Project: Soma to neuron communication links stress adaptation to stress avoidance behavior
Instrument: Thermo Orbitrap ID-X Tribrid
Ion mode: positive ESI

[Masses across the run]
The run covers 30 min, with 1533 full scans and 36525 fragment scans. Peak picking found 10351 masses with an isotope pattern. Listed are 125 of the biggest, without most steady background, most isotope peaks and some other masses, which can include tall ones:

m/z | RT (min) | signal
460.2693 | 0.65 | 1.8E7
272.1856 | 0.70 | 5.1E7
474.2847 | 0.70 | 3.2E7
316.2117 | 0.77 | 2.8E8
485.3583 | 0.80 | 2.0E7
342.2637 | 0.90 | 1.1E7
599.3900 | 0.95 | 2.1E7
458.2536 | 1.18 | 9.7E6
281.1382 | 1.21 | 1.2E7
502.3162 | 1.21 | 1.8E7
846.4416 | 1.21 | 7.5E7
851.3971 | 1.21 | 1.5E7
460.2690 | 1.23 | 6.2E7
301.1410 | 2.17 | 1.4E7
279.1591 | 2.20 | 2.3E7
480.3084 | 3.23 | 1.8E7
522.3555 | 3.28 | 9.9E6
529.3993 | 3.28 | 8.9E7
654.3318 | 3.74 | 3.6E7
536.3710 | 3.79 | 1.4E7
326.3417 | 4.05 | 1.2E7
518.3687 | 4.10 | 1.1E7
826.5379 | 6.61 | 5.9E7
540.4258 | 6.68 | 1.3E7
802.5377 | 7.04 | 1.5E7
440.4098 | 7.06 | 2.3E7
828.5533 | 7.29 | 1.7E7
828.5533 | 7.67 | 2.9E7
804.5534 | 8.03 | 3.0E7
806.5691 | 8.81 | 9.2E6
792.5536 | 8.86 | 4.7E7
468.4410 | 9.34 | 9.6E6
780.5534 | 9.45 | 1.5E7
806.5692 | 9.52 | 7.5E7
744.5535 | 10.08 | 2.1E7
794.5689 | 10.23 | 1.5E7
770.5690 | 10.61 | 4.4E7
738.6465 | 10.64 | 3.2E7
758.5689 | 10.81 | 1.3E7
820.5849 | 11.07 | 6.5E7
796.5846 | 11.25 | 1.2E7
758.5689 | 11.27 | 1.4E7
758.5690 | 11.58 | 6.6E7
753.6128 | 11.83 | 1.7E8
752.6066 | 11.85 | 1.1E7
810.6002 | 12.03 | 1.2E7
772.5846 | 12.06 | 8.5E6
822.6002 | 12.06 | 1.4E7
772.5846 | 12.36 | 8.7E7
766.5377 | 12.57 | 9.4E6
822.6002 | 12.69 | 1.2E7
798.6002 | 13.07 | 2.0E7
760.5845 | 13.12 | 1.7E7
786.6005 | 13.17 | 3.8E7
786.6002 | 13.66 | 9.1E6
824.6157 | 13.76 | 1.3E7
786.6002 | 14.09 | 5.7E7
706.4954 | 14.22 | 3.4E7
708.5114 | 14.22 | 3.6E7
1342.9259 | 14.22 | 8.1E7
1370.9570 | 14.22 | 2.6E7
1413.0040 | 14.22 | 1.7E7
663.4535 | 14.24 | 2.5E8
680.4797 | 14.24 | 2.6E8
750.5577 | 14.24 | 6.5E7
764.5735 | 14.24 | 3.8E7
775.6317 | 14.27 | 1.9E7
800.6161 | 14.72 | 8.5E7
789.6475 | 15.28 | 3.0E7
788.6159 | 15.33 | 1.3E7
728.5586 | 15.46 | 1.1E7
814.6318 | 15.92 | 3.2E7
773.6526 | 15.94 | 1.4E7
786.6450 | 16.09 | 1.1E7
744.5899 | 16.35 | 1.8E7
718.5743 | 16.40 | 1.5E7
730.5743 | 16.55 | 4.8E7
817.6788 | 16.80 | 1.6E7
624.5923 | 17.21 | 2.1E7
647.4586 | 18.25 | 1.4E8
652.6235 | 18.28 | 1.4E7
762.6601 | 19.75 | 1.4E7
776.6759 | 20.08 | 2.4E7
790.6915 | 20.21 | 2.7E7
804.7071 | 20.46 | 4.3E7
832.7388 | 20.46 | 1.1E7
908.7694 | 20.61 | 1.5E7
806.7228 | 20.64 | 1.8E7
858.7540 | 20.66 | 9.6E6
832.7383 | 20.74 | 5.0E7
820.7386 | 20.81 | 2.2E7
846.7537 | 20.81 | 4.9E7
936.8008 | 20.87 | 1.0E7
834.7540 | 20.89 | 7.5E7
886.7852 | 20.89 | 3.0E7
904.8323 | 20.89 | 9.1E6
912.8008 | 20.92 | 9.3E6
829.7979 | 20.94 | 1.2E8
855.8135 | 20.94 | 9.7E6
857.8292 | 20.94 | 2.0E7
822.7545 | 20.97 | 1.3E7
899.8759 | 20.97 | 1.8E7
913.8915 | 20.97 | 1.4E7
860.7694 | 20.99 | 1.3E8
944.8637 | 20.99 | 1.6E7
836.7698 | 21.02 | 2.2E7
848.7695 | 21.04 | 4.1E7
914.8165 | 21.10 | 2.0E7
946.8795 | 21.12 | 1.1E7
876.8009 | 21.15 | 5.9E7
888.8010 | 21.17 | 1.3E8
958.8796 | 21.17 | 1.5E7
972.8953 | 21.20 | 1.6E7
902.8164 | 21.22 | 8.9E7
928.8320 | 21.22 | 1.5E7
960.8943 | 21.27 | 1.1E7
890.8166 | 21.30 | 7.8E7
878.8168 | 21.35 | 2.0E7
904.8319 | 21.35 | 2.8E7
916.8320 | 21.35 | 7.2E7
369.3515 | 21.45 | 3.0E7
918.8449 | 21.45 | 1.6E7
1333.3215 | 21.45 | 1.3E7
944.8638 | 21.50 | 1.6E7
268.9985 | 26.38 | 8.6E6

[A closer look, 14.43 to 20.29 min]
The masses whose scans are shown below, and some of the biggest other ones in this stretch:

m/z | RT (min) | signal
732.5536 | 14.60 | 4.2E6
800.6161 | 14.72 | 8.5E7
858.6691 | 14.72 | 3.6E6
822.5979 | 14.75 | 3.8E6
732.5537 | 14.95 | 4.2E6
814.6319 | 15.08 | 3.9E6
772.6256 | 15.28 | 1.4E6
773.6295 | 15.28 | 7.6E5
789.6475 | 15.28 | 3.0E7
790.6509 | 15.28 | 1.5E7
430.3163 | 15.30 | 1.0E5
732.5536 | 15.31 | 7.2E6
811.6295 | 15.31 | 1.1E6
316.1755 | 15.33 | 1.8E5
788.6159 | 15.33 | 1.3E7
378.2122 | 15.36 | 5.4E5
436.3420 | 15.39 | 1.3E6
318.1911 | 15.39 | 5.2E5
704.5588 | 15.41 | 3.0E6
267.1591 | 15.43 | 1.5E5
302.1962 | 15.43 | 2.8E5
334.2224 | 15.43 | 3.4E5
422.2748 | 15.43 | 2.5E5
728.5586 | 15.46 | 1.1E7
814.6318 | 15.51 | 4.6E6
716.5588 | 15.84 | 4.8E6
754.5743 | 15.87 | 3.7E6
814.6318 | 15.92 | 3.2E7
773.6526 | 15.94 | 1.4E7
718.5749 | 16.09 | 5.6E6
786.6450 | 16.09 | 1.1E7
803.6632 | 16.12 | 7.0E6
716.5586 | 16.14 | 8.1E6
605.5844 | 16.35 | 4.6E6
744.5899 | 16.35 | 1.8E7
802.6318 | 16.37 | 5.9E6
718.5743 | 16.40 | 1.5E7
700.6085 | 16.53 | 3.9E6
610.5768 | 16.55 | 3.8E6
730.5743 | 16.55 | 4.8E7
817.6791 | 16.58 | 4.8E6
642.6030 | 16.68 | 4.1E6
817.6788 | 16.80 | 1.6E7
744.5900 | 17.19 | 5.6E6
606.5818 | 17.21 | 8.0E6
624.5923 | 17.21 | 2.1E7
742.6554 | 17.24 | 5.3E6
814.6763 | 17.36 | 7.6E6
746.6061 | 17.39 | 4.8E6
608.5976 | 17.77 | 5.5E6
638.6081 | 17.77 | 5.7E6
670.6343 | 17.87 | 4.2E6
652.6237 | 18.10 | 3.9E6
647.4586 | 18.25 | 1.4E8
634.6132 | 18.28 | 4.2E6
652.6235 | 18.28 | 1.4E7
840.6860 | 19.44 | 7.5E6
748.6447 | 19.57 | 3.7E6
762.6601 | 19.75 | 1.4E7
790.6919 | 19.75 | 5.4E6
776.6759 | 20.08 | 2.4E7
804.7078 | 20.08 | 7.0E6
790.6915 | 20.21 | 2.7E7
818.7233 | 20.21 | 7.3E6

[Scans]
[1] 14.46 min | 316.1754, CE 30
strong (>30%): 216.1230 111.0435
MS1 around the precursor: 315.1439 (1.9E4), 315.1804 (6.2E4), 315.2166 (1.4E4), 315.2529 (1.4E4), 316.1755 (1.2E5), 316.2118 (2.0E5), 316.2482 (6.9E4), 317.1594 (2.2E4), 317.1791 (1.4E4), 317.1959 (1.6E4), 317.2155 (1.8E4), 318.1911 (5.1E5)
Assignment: Best ion formula, uncertain: C15H26NO6+. This scan alone may not settle the call. The spectrum may be mixed.
Peaks: 216.1230 C10H18NO4+; 111.0435 C6H7O2+

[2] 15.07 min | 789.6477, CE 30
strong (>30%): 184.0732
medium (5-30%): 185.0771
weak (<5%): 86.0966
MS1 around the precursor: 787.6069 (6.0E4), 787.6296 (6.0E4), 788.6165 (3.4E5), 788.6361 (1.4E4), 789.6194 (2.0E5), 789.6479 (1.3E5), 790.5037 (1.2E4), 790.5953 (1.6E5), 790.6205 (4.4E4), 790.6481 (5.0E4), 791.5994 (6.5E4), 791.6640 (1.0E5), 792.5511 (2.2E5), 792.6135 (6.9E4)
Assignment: Best ion formula, uncertain: C44H90N2O7P+. The spectrum may be mixed.
Peaks: 184.0732 C5H15NO4P+

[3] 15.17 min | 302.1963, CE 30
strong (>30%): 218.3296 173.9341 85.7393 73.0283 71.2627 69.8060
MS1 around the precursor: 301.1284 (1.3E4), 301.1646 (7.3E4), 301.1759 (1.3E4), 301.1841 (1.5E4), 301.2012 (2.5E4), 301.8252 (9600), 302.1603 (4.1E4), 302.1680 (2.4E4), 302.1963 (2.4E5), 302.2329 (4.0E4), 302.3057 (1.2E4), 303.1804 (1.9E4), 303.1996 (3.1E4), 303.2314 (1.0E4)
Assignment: Best ion formula, uncertain: C15H28NO5+. This scan alone may not settle the call. Some main peaks are unassigned, so the spectrum may be mixed.

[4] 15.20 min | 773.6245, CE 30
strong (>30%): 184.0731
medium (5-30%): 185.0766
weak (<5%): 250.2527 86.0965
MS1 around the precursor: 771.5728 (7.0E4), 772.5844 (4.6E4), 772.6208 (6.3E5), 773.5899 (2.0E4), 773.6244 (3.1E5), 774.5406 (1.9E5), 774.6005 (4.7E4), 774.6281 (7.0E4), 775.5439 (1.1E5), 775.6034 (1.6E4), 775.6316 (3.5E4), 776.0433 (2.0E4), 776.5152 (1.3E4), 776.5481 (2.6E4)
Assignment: Likely the lipid PC O-36:2 (C44H86NO7P, [M+H]+). What was isolated is the M+1 isotope of that ion.

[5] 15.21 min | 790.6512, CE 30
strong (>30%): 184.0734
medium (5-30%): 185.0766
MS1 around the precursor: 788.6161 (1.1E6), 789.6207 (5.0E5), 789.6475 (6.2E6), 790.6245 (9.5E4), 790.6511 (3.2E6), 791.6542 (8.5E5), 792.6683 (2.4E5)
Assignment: Likely the lipid PC O-36:2 (C44H86NO7P, [M+NH4]+). What was isolated is the M+1 isotope of that ion.

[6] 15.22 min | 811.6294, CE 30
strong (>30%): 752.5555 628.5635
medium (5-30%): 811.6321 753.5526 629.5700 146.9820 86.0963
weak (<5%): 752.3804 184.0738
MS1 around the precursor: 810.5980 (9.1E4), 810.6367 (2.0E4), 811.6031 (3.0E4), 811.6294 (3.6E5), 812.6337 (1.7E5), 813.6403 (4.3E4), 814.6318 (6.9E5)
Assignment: Likely the lipid SM 39:1;O3 (C44H89N2O7P, [M+Na]+).
Peaks: 811.6321 precursor; 753.5526 C40H79N2NaO7P+ loss of C4H10; 752.5555 C41H80NNaO7P+ loss of C3H9N; 146.9820 C2H5NaO4P+; 86.0963 C5H12N+

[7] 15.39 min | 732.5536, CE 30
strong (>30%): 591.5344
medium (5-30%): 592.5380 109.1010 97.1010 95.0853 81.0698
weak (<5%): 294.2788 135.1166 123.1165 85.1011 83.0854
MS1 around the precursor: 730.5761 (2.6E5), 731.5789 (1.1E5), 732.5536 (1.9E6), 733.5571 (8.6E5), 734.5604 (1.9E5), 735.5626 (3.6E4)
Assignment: [M+H]+ of PE 35:1, C40H78NO8P (rule-based lipid annotation).
Peaks: 591.5344 C38H71O4+; 109.1010 C8H13+; 97.1010 C7H13+; 95.0853 C7H11+; 83.0854 C6H11+; 81.0698 C6H9+

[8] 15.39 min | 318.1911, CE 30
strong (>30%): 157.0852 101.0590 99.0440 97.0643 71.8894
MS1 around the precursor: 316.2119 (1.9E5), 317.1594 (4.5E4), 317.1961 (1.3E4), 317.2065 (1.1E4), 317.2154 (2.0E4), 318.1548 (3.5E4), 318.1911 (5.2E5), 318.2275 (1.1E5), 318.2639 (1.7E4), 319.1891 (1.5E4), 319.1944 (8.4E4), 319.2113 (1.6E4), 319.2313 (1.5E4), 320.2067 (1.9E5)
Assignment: Composition C15H28NO6+; not identified further.
Peaks: 157.0852 C8H13O3+; 101.0590 C5H9O2+; 99.0440 C5H7O2+; 97.0643 C6H9O+

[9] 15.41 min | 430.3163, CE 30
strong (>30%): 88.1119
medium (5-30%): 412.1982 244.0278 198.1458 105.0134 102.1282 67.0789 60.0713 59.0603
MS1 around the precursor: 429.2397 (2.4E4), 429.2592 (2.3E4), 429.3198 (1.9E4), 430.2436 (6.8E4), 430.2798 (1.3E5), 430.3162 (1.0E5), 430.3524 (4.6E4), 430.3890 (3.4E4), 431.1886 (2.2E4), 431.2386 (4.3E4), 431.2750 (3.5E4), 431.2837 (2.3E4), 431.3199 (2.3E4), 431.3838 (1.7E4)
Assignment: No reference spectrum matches. Formula: undetermined. Small ions: 88.1119 C5H14N+, 59.0603 C2H7N2+. The spectrum may be mixed.

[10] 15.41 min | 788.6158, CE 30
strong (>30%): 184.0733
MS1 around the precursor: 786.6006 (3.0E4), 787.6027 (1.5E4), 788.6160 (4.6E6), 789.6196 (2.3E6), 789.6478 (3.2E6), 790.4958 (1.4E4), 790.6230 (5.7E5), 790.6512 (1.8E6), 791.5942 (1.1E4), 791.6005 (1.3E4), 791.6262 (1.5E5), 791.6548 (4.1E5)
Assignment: Ion C44H87NO8P+, likely [M+H]+ of C44H86NO8P; structure open. Likely class: Glycerophospholipids.
Peaks: 184.0733 C5H15NO4P+

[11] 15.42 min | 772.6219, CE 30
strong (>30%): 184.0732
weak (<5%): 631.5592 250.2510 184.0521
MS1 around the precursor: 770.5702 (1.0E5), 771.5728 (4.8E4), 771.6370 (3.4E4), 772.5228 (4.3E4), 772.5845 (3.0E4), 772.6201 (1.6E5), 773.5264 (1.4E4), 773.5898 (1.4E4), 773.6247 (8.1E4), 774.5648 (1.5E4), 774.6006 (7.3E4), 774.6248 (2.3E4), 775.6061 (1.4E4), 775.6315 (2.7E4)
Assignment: [M+H]+ of PC O-36:2, C44H86NO7P (rule-based lipid annotation).
Peaks: 184.0732 C5H15NO4P+

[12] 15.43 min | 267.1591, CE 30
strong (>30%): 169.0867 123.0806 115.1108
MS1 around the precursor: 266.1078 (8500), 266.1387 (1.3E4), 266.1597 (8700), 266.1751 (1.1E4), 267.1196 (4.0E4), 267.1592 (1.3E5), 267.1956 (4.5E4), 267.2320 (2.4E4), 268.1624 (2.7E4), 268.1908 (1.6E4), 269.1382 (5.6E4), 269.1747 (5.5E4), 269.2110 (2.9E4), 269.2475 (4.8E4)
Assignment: Composition C15H23O4+; not identified further.
Peaks: 123.0806 C8H11O+; 115.1108 C7H15O+

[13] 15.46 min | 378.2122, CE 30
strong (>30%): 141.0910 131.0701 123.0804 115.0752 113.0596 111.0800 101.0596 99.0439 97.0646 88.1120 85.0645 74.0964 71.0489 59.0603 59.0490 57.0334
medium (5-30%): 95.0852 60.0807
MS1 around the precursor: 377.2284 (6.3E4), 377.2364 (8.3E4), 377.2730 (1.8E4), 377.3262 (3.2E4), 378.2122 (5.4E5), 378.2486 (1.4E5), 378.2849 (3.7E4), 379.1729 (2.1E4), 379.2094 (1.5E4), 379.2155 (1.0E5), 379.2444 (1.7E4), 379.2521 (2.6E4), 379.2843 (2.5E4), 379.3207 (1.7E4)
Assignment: Composition C17H32NO8+; not identified further.
Peaks: 141.0910 C8H13O2+; 131.0701 C6H11O3+; 123.0804 C8H11O+; 115.0752 C6H11O2+; 113.0596 C6H9O2+; 111.0800 C7H11O+; 101.0596 C5H9O2+; 99.0439 C5H7O2+; 97.0646 C6H9O+; 95.0852 C7H11+; 85.0645 C5H9O+; 71.0489 C4H7O+; 59.0490 C3H7O+; 57.0334 C3H5O+

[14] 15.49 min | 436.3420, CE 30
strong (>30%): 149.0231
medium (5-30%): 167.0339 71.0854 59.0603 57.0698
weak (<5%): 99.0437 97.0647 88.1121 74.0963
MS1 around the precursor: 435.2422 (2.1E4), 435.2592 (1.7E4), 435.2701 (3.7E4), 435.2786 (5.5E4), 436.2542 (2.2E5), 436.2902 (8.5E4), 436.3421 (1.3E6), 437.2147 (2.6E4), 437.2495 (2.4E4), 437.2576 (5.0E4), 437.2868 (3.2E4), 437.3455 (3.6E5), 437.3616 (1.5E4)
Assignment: Ion C26H46NO4+, likely [M+NH4]+ of C26H42O4; structure open. Likely class: Benzene and substituted derivatives.
Peaks: 167.0339 C8H7O4+; 149.0231 C8H5O3+; 99.0437 C5H7O2+; 71.0854 C5H11+; 57.0698 C4H9+

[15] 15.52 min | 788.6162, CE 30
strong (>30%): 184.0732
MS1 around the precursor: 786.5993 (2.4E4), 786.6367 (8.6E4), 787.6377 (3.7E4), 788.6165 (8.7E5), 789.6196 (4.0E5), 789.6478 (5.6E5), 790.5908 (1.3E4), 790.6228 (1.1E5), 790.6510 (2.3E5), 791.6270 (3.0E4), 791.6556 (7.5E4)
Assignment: Ion C44H87NO8P+, likely [M+H]+ of C44H86NO8P; structure open. Likely class: Glycerophospholipids.
Peaks: 184.0732 C5H15NO4P+

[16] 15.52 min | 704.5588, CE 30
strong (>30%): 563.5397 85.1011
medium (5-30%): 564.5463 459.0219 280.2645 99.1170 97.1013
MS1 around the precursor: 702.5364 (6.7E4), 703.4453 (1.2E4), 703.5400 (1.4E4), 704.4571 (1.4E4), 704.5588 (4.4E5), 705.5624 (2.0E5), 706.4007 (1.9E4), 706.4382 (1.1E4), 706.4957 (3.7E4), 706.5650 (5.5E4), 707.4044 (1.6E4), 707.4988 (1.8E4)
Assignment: Composition C39H79NO7P+; not identified further.
Peaks: 563.5397 C37H71O3+; 99.1170 C7H15+; 97.1013 C7H13+; 85.1011 C6H13+

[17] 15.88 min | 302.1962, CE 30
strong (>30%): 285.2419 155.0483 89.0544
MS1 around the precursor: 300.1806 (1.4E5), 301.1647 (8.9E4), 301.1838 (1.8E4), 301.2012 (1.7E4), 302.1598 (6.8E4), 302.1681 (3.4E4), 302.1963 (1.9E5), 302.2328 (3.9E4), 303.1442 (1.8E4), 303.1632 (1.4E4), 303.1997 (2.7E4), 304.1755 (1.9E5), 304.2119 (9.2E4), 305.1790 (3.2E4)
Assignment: Composition C15H28NO5+; not identified further. This scan alone may not settle the call.

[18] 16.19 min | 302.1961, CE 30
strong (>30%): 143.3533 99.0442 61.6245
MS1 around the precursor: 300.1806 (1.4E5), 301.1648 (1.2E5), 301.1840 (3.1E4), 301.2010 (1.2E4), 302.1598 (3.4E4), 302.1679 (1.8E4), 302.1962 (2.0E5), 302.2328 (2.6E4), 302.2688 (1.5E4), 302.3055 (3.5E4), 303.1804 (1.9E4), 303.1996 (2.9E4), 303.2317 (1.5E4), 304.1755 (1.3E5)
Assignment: Best ion formula, uncertain: C15H28NO5+. This scan alone may not settle the call.

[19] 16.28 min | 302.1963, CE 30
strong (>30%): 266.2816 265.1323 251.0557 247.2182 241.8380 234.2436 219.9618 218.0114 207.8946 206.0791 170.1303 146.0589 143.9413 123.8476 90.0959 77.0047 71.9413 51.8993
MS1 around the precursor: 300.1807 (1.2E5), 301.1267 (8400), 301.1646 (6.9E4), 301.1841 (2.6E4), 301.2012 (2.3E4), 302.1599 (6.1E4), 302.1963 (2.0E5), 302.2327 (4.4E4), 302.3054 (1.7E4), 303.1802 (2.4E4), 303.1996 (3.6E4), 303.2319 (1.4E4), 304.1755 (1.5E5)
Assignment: Best ion formula, uncertain: C15H28NO5+. This scan alone may not settle the call. Some main peaks are unassigned, so the spectrum may be mixed.

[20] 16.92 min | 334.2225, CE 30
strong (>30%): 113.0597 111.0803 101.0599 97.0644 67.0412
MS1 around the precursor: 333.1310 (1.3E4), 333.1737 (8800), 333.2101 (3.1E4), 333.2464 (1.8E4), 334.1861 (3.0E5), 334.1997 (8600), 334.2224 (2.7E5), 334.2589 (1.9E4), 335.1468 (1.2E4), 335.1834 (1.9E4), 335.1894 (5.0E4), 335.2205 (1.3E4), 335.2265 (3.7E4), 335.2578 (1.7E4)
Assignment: Best ion formula, uncertain: C16H32NO6+. The spectrum may be mixed.
Peaks: 113.0597 C6H9O2+; 111.0803 C7H11O+; 101.0599 C5H9O2+; 97.0644 C6H9O+

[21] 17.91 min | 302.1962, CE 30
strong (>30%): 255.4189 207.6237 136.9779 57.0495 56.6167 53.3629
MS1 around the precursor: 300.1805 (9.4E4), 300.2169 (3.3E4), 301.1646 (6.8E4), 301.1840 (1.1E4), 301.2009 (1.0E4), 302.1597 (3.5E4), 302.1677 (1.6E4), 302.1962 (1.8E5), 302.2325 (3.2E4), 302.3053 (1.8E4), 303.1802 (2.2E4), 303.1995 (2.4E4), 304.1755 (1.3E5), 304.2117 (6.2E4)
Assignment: Best ion formula, uncertain: C15H28NO5+. This scan alone may not settle the call. Some main peaks are unassigned, so the spectrum may be mixed.

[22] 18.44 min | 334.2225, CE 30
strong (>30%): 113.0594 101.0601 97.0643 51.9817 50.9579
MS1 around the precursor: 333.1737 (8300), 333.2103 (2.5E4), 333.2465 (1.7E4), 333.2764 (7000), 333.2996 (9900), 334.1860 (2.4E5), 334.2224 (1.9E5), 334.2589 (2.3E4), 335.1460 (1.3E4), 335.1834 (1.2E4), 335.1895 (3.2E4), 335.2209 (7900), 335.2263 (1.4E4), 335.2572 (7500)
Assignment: Best ion formula, uncertain: C16H32NO6+. The spectrum may be mixed.
Peaks: 113.0594 C6H9O2+; 101.0601 C5H9O2+; 97.0643 C6H9O+

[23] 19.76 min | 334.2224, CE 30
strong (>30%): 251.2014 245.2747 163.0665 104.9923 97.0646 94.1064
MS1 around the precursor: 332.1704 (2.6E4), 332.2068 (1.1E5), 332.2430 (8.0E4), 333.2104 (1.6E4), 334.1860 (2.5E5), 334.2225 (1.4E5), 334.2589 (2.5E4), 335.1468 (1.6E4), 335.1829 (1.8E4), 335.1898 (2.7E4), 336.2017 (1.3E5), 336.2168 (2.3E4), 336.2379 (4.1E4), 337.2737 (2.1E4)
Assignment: Best ion formula, uncertain: C16H32NO6+. This scan alone may not settle the call. Some main peaks are unassigned, so the spectrum may be mixed. The spectrum may be mixed.

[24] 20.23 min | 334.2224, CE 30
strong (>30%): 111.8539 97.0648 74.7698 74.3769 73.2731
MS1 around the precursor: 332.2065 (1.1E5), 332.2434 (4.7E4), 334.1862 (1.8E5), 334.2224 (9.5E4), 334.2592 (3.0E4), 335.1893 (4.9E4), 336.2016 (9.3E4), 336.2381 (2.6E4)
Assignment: Best ion formula, uncertain: C16H32NO6+. This scan alone may not settle the call. Some main peaks are unassigned, so the spectrum may be mixed. The spectrum may be mixed.

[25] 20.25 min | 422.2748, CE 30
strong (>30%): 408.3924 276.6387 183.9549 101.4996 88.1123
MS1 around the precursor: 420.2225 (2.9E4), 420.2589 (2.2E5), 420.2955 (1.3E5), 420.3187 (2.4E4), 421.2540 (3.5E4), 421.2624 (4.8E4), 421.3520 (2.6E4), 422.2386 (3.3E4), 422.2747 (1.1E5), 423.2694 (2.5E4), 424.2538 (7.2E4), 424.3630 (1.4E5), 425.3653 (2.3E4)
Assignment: Best ion formula, uncertain: C20H40NO8+. This ion alone may not settle the call. Some main peaks are unassigned, so the spectrum may be mixed.

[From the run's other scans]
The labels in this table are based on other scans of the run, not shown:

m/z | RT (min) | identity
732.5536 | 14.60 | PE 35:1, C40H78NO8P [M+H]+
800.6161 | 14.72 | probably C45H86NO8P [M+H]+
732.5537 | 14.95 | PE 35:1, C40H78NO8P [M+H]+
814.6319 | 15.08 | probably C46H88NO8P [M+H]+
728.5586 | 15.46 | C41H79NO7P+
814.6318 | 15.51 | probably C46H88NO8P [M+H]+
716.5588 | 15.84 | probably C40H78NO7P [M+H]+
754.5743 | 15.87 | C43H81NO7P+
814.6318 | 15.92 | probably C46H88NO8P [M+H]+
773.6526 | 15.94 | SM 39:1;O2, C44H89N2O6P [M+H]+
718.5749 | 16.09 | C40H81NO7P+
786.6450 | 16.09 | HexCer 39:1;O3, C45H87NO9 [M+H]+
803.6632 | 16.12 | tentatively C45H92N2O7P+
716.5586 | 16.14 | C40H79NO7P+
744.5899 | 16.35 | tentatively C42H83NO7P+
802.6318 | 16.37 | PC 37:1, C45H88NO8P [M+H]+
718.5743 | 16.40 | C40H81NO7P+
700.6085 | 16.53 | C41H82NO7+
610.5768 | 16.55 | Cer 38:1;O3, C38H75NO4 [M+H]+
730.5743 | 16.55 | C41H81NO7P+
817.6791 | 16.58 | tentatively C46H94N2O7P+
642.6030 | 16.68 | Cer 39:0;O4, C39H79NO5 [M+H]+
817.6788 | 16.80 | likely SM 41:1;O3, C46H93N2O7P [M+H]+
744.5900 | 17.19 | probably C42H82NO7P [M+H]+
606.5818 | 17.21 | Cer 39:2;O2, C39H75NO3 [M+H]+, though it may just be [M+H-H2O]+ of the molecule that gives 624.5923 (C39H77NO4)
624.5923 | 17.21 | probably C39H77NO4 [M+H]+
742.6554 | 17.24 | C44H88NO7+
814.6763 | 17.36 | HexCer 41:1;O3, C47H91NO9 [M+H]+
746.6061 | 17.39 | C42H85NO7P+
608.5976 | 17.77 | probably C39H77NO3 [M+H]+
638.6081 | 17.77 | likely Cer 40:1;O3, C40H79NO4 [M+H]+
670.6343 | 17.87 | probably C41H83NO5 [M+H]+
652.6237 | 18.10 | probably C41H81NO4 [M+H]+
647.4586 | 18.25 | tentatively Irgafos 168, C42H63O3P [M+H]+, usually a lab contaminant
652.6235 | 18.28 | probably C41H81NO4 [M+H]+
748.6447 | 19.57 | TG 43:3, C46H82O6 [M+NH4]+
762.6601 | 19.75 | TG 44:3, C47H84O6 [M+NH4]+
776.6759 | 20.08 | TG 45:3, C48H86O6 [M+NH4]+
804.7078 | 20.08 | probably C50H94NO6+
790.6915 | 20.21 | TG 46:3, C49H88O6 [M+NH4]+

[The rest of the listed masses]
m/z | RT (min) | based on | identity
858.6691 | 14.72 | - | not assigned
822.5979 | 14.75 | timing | probably [M+Na]+ of the molecule that gives 800.6161 (C45H86NO8P)
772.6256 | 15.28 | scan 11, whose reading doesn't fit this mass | not assigned
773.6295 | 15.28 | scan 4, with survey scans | probably an isotope peak of 772.6256
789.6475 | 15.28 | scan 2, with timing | probably [M+H]+ of the molecule that gives 811.6295 (likely SM 39:1;O3)
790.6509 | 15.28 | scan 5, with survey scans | probably an isotope peak of 789.6475
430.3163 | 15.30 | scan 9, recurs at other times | not assigned (perhaps background, or a peak's tail)
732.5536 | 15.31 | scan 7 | PE 35:1, C40H78NO8P [M+H]+
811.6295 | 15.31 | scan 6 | likely SM 39:1;O3, C44H89N2O7P [M+Na]+
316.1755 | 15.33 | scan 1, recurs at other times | tentatively C15H26NO6+ (the spectrum may be mixed) (perhaps background, or a peak's tail)
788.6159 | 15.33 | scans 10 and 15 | probably C44H86NO8P [M+H]+
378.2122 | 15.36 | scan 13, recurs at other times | C17H32NO8+ (perhaps background, or a peak's tail)
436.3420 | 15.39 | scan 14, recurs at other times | probably C26H42O4 [M+NH4]+ (perhaps background, or a peak's tail)
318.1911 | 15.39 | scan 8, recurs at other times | C15H28NO6+ (perhaps background, or a peak's tail)
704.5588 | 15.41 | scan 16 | C39H79NO7P+
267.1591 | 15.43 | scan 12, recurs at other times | C15H23O4+ (perhaps background, or a peak's tail)
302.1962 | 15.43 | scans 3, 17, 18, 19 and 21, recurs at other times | tentatively C15H28NO5+ (the spectrum may be mixed) (perhaps background, or a peak's tail)
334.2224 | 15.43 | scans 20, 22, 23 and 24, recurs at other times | tentatively C16H32NO6+ (the spectrum may be mixed) (perhaps background, or a peak's tail)
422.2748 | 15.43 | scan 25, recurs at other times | tentatively C20H40NO8+ (the spectrum may be mixed) (perhaps background, or a peak's tail)
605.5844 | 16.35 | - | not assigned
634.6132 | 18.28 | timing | probably [M+H-H2O]+ of the molecule that gives 652.6235 (C41H81NO4)
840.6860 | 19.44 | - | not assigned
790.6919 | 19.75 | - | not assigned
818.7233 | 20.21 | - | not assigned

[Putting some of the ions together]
- At 14.72 min, 2 masses probably come from one molecule, C45H86NO8P: 800.6161 [M+H]+ and 822.5979 [M+Na]+.
- At 15.31 min, 2 masses probably come from one molecule, likely SM 39:1;O3 (C44H89N2O7P): 811.6295 [M+Na]+ and 789.6475 [M+H]+.
- At 18.28 min, 2 masses probably come from one molecule, C41H81NO4: 652.6235 [M+H]+ and 634.6132 [M+H-H2O]+.